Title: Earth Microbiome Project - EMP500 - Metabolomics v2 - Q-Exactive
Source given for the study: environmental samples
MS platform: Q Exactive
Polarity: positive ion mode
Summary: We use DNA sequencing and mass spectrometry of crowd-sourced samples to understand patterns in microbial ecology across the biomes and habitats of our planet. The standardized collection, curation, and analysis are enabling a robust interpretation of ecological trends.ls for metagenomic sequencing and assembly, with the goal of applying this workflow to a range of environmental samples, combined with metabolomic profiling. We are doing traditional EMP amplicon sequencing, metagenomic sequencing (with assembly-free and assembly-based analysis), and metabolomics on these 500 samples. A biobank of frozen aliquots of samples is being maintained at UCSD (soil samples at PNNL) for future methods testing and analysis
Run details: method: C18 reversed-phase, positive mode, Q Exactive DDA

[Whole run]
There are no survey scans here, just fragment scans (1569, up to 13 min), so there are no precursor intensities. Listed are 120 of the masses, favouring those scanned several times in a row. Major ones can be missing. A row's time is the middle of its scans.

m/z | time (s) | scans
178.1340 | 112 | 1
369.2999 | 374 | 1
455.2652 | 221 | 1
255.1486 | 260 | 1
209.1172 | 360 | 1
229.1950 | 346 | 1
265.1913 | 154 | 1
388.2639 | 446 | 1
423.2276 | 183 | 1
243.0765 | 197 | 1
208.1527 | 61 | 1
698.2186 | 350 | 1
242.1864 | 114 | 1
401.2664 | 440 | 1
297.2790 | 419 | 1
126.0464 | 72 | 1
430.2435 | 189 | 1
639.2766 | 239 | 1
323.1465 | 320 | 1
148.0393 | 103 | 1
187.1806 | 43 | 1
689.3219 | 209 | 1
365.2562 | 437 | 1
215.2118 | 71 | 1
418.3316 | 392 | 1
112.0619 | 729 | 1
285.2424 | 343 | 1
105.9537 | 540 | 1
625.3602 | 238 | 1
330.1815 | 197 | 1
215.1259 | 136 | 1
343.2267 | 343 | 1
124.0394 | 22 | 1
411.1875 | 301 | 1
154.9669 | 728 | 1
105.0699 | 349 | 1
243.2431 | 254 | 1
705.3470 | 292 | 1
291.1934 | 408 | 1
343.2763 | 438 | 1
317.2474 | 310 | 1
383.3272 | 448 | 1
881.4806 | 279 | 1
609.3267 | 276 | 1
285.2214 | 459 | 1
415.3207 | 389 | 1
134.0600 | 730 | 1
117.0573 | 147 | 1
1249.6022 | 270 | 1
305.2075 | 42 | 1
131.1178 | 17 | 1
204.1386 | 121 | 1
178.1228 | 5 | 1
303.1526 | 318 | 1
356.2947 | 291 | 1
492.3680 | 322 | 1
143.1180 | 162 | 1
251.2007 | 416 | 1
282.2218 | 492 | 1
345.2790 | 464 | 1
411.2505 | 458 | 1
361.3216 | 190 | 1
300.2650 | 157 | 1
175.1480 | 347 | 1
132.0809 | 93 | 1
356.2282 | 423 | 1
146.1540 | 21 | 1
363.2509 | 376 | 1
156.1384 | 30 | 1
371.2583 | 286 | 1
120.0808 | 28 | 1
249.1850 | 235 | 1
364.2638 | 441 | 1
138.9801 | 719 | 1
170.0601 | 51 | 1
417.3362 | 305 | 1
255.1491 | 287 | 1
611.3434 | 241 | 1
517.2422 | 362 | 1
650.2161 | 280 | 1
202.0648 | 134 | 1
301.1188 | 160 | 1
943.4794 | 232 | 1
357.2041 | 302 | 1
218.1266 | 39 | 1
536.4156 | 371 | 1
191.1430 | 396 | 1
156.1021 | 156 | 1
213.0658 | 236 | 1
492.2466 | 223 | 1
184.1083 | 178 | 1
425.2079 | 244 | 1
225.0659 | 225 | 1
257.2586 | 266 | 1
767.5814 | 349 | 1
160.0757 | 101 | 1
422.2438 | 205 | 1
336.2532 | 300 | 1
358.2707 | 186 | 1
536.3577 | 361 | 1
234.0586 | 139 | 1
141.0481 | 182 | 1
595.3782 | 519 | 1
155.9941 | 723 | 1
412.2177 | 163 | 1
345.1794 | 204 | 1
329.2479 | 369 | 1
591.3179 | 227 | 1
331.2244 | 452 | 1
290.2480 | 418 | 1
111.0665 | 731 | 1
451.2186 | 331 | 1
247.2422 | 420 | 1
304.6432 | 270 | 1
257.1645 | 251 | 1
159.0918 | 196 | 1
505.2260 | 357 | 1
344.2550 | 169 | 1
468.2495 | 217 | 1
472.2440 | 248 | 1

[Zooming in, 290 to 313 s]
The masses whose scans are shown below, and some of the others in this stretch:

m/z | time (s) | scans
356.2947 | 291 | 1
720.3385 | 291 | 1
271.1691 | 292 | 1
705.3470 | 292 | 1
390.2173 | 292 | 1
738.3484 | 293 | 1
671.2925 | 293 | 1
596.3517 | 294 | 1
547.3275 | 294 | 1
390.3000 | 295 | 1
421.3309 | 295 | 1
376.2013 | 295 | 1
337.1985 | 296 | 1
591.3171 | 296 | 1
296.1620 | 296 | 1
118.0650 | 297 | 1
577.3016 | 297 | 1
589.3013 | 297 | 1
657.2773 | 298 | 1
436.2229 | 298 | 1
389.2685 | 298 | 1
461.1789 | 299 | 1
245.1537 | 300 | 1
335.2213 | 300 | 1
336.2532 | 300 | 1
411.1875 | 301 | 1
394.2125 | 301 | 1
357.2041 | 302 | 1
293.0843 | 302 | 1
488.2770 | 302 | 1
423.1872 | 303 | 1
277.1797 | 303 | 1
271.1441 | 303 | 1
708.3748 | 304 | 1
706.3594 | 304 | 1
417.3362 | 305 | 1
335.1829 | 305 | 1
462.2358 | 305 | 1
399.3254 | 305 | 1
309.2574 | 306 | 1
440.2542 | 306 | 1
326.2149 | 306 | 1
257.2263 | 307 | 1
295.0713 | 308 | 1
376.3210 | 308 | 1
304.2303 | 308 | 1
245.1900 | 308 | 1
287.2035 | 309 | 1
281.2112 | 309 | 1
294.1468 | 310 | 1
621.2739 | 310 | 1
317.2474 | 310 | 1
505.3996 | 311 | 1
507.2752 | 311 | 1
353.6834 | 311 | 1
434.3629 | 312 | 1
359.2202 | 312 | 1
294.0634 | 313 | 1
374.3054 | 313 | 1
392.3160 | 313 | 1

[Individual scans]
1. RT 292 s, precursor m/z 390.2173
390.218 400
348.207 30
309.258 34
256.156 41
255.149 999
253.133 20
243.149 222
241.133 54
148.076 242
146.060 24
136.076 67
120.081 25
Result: Ion formula C24H28N3O2+; adduct and structure open.
Annotated peaks:
136.076: C8H10NO+
148.076: C9H10NO+
241.133: C15H17N2O+
243.149: C15H19N2O+
255.149: C16H19N2O+
390.218: C24H28N3O2+ precursor

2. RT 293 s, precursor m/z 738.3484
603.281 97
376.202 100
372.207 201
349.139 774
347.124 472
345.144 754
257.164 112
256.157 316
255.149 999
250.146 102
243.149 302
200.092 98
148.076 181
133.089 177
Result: Unassigned.

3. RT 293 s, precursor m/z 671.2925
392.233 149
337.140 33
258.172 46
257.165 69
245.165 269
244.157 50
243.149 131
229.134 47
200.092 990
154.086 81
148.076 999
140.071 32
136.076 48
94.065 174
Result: Formula candidates: C33H43N4O11+, score 0.12. Low-mass fragments fit 154.086 C8H12NO2+, 94.065 C6H8N+.

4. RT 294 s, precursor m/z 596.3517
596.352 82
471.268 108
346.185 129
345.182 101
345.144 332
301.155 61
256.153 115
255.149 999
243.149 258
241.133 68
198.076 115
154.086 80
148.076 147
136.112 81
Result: Low-mass fragments fit 154.086 C8H12NO2+, 136.112 C9H14N+.

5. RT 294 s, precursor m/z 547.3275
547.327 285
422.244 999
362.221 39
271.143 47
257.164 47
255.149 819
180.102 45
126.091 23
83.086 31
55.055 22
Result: Likely formula C32H42N4O4 ([M+H]+, ion C32H43N4O4+). Likely class: Tetrapyrroles and derivatives.
Annotated peaks:
180.102: C10H14NO2+
255.149: C16H19N2O+
257.164: C16H21N2O+
271.143: C16H19N2O2+
422.244: C25H32N3O3+
547.327: C32H43N4O4+ precursor

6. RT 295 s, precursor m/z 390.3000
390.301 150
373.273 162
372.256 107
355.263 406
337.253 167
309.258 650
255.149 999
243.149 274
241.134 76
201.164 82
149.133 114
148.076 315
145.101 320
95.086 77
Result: Best ion formula, uncertain: C24H40NO3+.
Annotated peaks:
95.086: C7H11+
145.101: C11H13+
148.076: C9H10NO+
149.133: C11H17+
201.164: C15H21+
309.258: C23H33+
337.253: C24H33O+ loss of 2 H2O + NH3
355.263: C24H35O2+ loss of H2O + NH3
373.273: C24H37O3+ loss of NH3
390.301: C24H40NO3+ precursor

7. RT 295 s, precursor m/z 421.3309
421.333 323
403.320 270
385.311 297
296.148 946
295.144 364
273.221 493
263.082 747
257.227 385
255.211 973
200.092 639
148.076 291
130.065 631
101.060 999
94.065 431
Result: Best ion formula, uncertain: C26H45O4+. Another ion of the same compound would help confirm this.

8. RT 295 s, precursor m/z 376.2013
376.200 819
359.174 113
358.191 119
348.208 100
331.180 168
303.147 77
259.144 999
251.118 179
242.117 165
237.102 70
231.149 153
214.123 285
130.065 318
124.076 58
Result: Likely formula C23H25N3O2 ([M+H]+, ion C23H26N3O2+). Likely class: Indoles and derivatives.
Annotated peaks:
124.076: C7H10NO+
130.065: C9H8N+
214.123: C14H16NO+
231.149: C14H19N2O+
237.102: C15H13N2O+
242.117: C15H16NO2+
251.118: C16H15N2O+
259.144: C15H19N2O2+
331.180: C22H23N2O+ loss of CH3NO
348.208: C22H26N3O+ loss of CO
358.191: C23H24N3O+ loss of H2O
359.174: C23H23N2O2+ loss of NH3
376.200: C23H26N3O2+ precursor

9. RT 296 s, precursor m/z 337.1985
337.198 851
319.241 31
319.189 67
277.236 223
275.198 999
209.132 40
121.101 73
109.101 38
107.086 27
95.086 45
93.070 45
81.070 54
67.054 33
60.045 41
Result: Likely formula C17H30O5 ([M+Na]+, ion C17H30NaO5+).
Annotated peaks:
81.070: C6H9+
93.070: C7H9+
95.086: C7H11+
121.101: C9H13+
209.132: C16H17+
275.198: C16H28NaO2+ loss of CH2O3
319.189: C17H28NaO4+ loss of H2O
337.198: C17H30NaO5+ precursor

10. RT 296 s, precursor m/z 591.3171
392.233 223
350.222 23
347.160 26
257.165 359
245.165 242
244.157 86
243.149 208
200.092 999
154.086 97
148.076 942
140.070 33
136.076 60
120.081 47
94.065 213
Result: Likely formula C33H42N4O6 ([M+H]+, ion C33H43N4O6+). Likely class: Tetrapyrroles and derivatives.
Annotated peaks:
94.065: C6H8N+
120.081: C8H10N+
136.076: C8H10NO+
148.076: C9H10NO+
154.086: C8H12NO2+
200.092: C9H14NO4+
243.149: C15H19N2O+
245.165: C15H21N2O+
257.165: C16H21N2O+
392.233: C24H30N3O2+

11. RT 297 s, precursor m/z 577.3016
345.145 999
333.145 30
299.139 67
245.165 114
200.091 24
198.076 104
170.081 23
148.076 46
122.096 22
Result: Formula candidates: C32H41N4O6+, score 0.12.

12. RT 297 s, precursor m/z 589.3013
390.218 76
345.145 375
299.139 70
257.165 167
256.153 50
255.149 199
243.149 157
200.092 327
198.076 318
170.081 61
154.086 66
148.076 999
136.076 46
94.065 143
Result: Tentatively C=CC1=C(C)C(=O)NC1Cc1[nH]c(Cc2[nH]c3c(c2C)C(=O)CC3=C2NC(C(=O)O)C(C)C2CCC(=O)O)c(CC)c1C or a related isomer (C33H40N4O6, [M+H]+). Likely class: Tetrapyrroles and derivatives.
Possible structures for C33H40N4O6 [M+H]+ (probability):
C=CC1=C(C)C(=O)NC1Cc1[nH]c(Cc2[nH]c3c(c2C)C(=O)CC3=C2NC(C(=O)O)C(C)C2CCC(=O)O)c(CC)c1C (0.22)
C=CC1=C(C)C(=O)NC1Cc1[nH]c(Cc2[nH]c3c(c2C)C(=O)CC3=C2NC(CC(=O)O)C(C)C2CC(=O)O)c(CC)c1C (0.04)
none of these (0.74)
Annotated peaks:
94.065: C6H8N+
136.076: C8H10NO+
148.076: C9H10NO+
154.086: C8H12NO2+
170.081: C8H12NO3+
198.076: C9H12NO4+
200.092: C9H14NO4+
243.149: C15H19N2O+
255.149: C16H19N2O+
257.165: C16H21N2O+
299.139: C17H19N2O3+
345.145: C18H21N2O5+
390.218: C24H28N3O2+

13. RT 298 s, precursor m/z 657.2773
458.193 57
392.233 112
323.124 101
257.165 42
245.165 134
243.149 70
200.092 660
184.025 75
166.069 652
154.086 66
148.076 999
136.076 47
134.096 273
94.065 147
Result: Low-mass fragments fit 154.086 C8H12NO2+, 134.096 C9H12N+, 94.065 C6H8N+.

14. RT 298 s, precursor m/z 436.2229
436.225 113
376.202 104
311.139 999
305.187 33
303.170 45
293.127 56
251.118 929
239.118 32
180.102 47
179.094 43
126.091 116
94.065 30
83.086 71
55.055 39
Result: Best ion formula, uncertain: C25H30N3O4+.
Annotated peaks:
83.086: C6H11+
126.091: C7H12NO+
180.102: C10H14NO2+
251.118: C16H15N2O+
303.170: C17H23N2O3+
311.139: C18H19N2O3+
376.202: C23H26N3O2+ loss of C2H4O2
436.225: C25H30N3O4+ precursor

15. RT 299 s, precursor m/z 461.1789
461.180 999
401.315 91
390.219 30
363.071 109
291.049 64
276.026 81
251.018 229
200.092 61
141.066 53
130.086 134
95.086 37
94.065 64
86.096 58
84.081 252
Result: Low-mass fragments fit 141.066 C6H9N2O2+, 130.086 C6H12NO2+, 95.086 C7H11+, 94.065 C6H8N+, 86.096 C5H12N+, 84.081 C5H10N+. Often a marker: 86.096 (leucine or isoleucine immonium), 84.081 (lysine or pipecolate immonium); isomers are possible.

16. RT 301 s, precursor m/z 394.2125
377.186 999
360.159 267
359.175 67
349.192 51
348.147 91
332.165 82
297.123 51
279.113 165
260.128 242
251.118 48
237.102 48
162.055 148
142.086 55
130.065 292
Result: Likely formula C23H27N3O3 ([M+H]+, ion C23H28N3O3+).
Annotated peaks:
130.065: C9H8N+
142.086: C7H12NO2+
162.055: C9H8NO2+
237.102: C15H13N2O+
251.118: C16H15N2O+
260.128: C15H18NO3+
279.113: C17H15N2O2+
297.123: C17H17N2O3+ loss of C6H11N
332.165: C22H22NO2+ loss of CH6N2O
349.192: C22H25N2O2+ loss of CH3NO
359.175: C23H23N2O2+ loss of H2O + NH3
377.186: C23H25N2O3+ loss of NH3

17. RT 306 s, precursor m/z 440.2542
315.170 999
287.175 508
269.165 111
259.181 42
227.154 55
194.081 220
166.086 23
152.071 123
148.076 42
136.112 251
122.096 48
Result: Ion C25H34N3O4+; neutral C25H33N3O4, RDBE 11; structure open.
Annotated peaks:
122.096: C8H12N+
136.112: C9H14N+
148.076: C9H10NO+
152.071: C8H10NO2+
194.081: C10H12NO3+
227.154: C15H19N2+
259.181: C16H23N2O+
269.165: C17H21N2O+
287.175: C17H23N2O2+
315.170: C18H23N2O3+

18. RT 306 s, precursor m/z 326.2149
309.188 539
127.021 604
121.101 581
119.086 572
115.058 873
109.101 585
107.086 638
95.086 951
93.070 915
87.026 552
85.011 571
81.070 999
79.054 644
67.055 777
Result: Best ion formula, uncertain: C18H32NO2S+.
Annotated peaks:
67.055: C5H7+
79.054: C6H7+
81.070: C6H9+
85.011: C4H5S+
87.026: C4H7S+
93.070: C7H9+
95.086: C7H11+
107.086: C8H11+
109.101: C8H13+
115.058: C6H11S+
119.086: C9H11+
121.101: C9H13+
127.021: C6H7OS+
309.188: C18H29O2S+ loss of NH3

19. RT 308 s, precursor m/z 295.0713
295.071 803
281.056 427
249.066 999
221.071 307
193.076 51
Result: Ion formula C16H11N2O4+; adduct and structure open.
Annotated peaks:
193.076: C13H9N2+
221.071: C14H9N2O+ loss of C2H2O3
249.066: C15H9N2O2+ loss of CH2O2
281.056: C15H9N2O4+ loss of CH2
295.071: C16H11N2O4+ precursor

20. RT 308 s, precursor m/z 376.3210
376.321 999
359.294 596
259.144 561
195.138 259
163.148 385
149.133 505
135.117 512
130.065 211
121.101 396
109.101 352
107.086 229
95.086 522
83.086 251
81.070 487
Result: Likely formula C24H41NO2 ([M+H]+, ion C24H42NO2+). Likely class: Steroids and steroid derivatives.
Possible structures for C24H41NO2 [M+H]+ (probability):
CC(CCC(=O)O)C1CCC2C3CCC4CC(N)CCC4(C)C3CCC12C (in silico) (0.11)
CC(CCC(=O)O)C1C(N)CC2C3CCC4CCCCC4(C)C3CCC21C (0.04)
CC(C(N)CC(=O)O)C1CCC2C3CCC4CCCCC4(C)C3CCC12C (0.03)
CC(CCC(=O)ON)C1CCC2C3CCC4CCCCC4(C)C3CCC12C (0.03)
none of these (0.79)
Annotated peaks:
81.070: C6H9+
83.086: C6H11+
95.086: C7H11+
107.086: C8H11+
109.101: C8H13+
121.101: C9H13+
130.065: C9H8N+
135.117: C10H15+
149.133: C11H17+
163.148: C12H19+
195.138: C12H19O2+
359.294: C24H39O2+ loss of NH3
376.321: C24H42NO2+ precursor

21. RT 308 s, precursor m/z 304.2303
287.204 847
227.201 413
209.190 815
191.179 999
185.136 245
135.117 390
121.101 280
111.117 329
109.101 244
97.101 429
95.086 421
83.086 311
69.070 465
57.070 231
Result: Ion formula C16H34NO2S+; adduct and structure open.
Annotated peaks:
57.070: C4H9+
69.070: C5H9+
83.086: C6H11+
95.086: C7H11+
97.101: C7H13+
109.101: C8H13+
111.117: C8H15+
121.101: C9H13+
135.117: C10H15+
185.136: C11H21S+
191.179: C14H23+
209.190: C14H25O+
227.201: C14H27O2+ loss of C2H7NS
287.204: C16H31O2S+ loss of NH3

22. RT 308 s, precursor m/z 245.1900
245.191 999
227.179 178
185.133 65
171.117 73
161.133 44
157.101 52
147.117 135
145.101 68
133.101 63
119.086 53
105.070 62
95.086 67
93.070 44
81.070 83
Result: Mass differences fit H2O to 227.179. Low-mass fragments fit 171.117 C13H15+, 161.133 C12H17+, 157.101 C12H13+, 147.117 C11H15+, 145.101 C11H13+, 133.101 C10H13+, 119.086 C9H11+, 105.070 C8H9+, 95.086 C7H11+, 93.070 C7H9+, 81.070 C6H9+.

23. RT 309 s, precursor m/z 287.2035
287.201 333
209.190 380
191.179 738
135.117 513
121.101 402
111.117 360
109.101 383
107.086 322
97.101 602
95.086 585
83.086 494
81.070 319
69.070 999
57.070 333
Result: Best ion formula, uncertain: C16H31O2S+. Another ion of the same compound would help confirm this.
Annotated peaks:
57.070: C4H9+
69.070: C5H9+
81.070: C6H9+
83.086: C6H11+
95.086: C7H11+
97.101: C7H13+
107.086: C8H11+
109.101: C8H13+
111.117: C8H15+
121.101: C9H13+
135.117: C10H15+
191.179: C14H23+
209.190: C14H25O+ loss of C2H6OS
287.201: C16H31O2S+ precursor

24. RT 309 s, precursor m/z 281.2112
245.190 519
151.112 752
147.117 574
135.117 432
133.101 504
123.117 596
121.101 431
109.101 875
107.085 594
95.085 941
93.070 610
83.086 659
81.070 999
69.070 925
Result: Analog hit: FA 18:2;O3 | [M+H-H2O]+ | delta -30.0106 | -CH2O. That gives C17H29O3+. Treat the relationship as a lead only.
Annotated peaks:
69.070: C5H9+
81.070: C6H9+
83.086: C6H11+
93.070: C7H9+
95.085: C7H11+
107.085: C8H11+
109.101: C8H13+
121.101: C9H13+
123.117: C9H15+
133.101: C10H13+
135.117: C10H15+
147.117: C11H15+
151.112: C10H15O+
245.190: C17H25O+ loss of 2 H2O

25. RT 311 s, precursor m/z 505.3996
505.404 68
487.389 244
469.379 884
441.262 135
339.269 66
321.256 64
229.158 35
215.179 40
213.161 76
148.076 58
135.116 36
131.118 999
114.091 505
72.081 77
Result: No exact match. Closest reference: Ornithine-HDCA, CC(CCC(=O)NC(CCCN)C(=O)O)C1CCC2C3CC(O)C4CC(O)CCC4(C)C3CCC12C ([M+H]+ 507.3792), shifted by -1.9793 (+CH2 -O). So [M+H]+ of C30H52N2O4. Treat the relationship as a lead only.
Annotated peaks:
114.091: C6H12NO+
131.118: C6H15N2O+
135.116: C10H15+
215.179: C16H23+
229.158: C16H21O+
469.379: C30H49N2O2+ loss of 2 H2O
487.389: C30H51N2O3+ loss of H2O
505.404: C30H53N2O4+ precursor

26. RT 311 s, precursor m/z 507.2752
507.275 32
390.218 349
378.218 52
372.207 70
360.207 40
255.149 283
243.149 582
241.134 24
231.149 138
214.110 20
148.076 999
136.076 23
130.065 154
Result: Ion formula C32H35N4O2+; adduct and structure open. Likely class: Indoles and derivatives.
Annotated peaks:
130.065: C9H8N+
148.076: C9H10NO+
231.149: C14H19N2O+
243.149: C15H19N2O+
255.149: C16H19N2O+
372.207: C24H26N3O+
378.218: C23H28N3O2+
390.218: C24H28N3O2+
507.275: C32H35N4O2+ precursor

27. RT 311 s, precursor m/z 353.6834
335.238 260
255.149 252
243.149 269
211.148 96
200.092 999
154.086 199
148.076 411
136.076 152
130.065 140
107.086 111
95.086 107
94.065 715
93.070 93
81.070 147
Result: Low-mass fragments fit 136.076 C8H10NO+, 130.065 C9H8N+, 107.086 C8H11+, 95.086 C7H11+, 94.065 C6H8N+, 93.070 C7H9+, 81.070 C6H9+. Often a marker: 136.076 (tyrosine immonium); isomers are possible.

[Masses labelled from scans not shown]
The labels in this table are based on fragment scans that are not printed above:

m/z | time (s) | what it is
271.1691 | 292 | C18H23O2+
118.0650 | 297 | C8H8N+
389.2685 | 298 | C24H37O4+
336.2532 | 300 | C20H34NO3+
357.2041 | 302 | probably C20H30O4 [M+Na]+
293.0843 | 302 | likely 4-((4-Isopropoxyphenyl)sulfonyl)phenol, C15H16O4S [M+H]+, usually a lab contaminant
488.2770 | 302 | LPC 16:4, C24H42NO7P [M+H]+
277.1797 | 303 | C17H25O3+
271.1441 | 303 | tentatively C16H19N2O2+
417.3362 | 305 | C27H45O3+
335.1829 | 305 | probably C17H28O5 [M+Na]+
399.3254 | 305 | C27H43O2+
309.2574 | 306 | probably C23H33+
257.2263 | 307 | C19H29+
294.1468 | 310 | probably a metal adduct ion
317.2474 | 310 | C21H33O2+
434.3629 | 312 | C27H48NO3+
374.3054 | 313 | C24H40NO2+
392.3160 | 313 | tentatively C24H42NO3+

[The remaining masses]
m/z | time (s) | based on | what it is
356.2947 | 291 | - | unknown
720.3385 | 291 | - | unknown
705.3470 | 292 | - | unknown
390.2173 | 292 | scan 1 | C24H28N3O2+
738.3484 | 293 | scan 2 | unknown
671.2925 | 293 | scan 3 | unknown
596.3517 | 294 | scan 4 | unknown
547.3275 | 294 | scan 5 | probably C32H42N4O4 [M+H]+
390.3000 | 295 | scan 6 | tentatively C24H40NO3+
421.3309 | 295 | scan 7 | tentatively C26H45O4+
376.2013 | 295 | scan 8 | probably C23H25N3O2 [M+H]+
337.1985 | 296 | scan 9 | probably C17H30O5 [M+Na]+
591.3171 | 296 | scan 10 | probably C33H42N4O6 [M+H]+
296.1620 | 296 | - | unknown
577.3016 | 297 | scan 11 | unknown
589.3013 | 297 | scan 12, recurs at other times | tentatively C=CC1=C(C)C(=O)NC1Cc1[nH]c(Cc2[nH]c3c(c2C)C(=O)CC3=C2NC(C(=O)O)C(C)C2CCC(=O)O)c(CC)c1C or an isomer, C33H40N4O6 [M+H]+ (perhaps background, or a peak's tail)
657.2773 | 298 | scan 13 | unknown
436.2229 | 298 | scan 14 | tentatively C25H30N3O4+
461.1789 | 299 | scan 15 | unknown
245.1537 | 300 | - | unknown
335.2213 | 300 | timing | probably [M+H]+ of the molecule that gives 357.2041 (C20H30O4)
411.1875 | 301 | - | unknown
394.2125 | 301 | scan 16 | probably C23H27N3O3 [M+H]+
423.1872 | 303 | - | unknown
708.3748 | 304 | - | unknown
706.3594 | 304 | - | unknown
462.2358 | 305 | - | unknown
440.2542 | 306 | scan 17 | C25H34N3O4+
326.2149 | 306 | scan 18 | tentatively C18H32NO2S+
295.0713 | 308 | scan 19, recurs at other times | C16H11N2O4+ (perhaps background, or a peak's tail)
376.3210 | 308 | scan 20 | probably C24H41NO2 [M+H]+
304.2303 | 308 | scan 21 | C16H34NO2S+
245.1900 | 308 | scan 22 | unknown
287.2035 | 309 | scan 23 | tentatively C16H31O2S+
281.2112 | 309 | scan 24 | C17H29O3+
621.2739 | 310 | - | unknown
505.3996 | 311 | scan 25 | probably C30H52N2O4 [M+H]+
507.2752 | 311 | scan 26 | C32H35N4O2+
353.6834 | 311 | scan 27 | unknown
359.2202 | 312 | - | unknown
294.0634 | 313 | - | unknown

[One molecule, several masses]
- At 302 s, 2 masses probably come from one molecule, C20H30O4: 357.2041 [M+Na]+ and 335.2213 [M+H]+.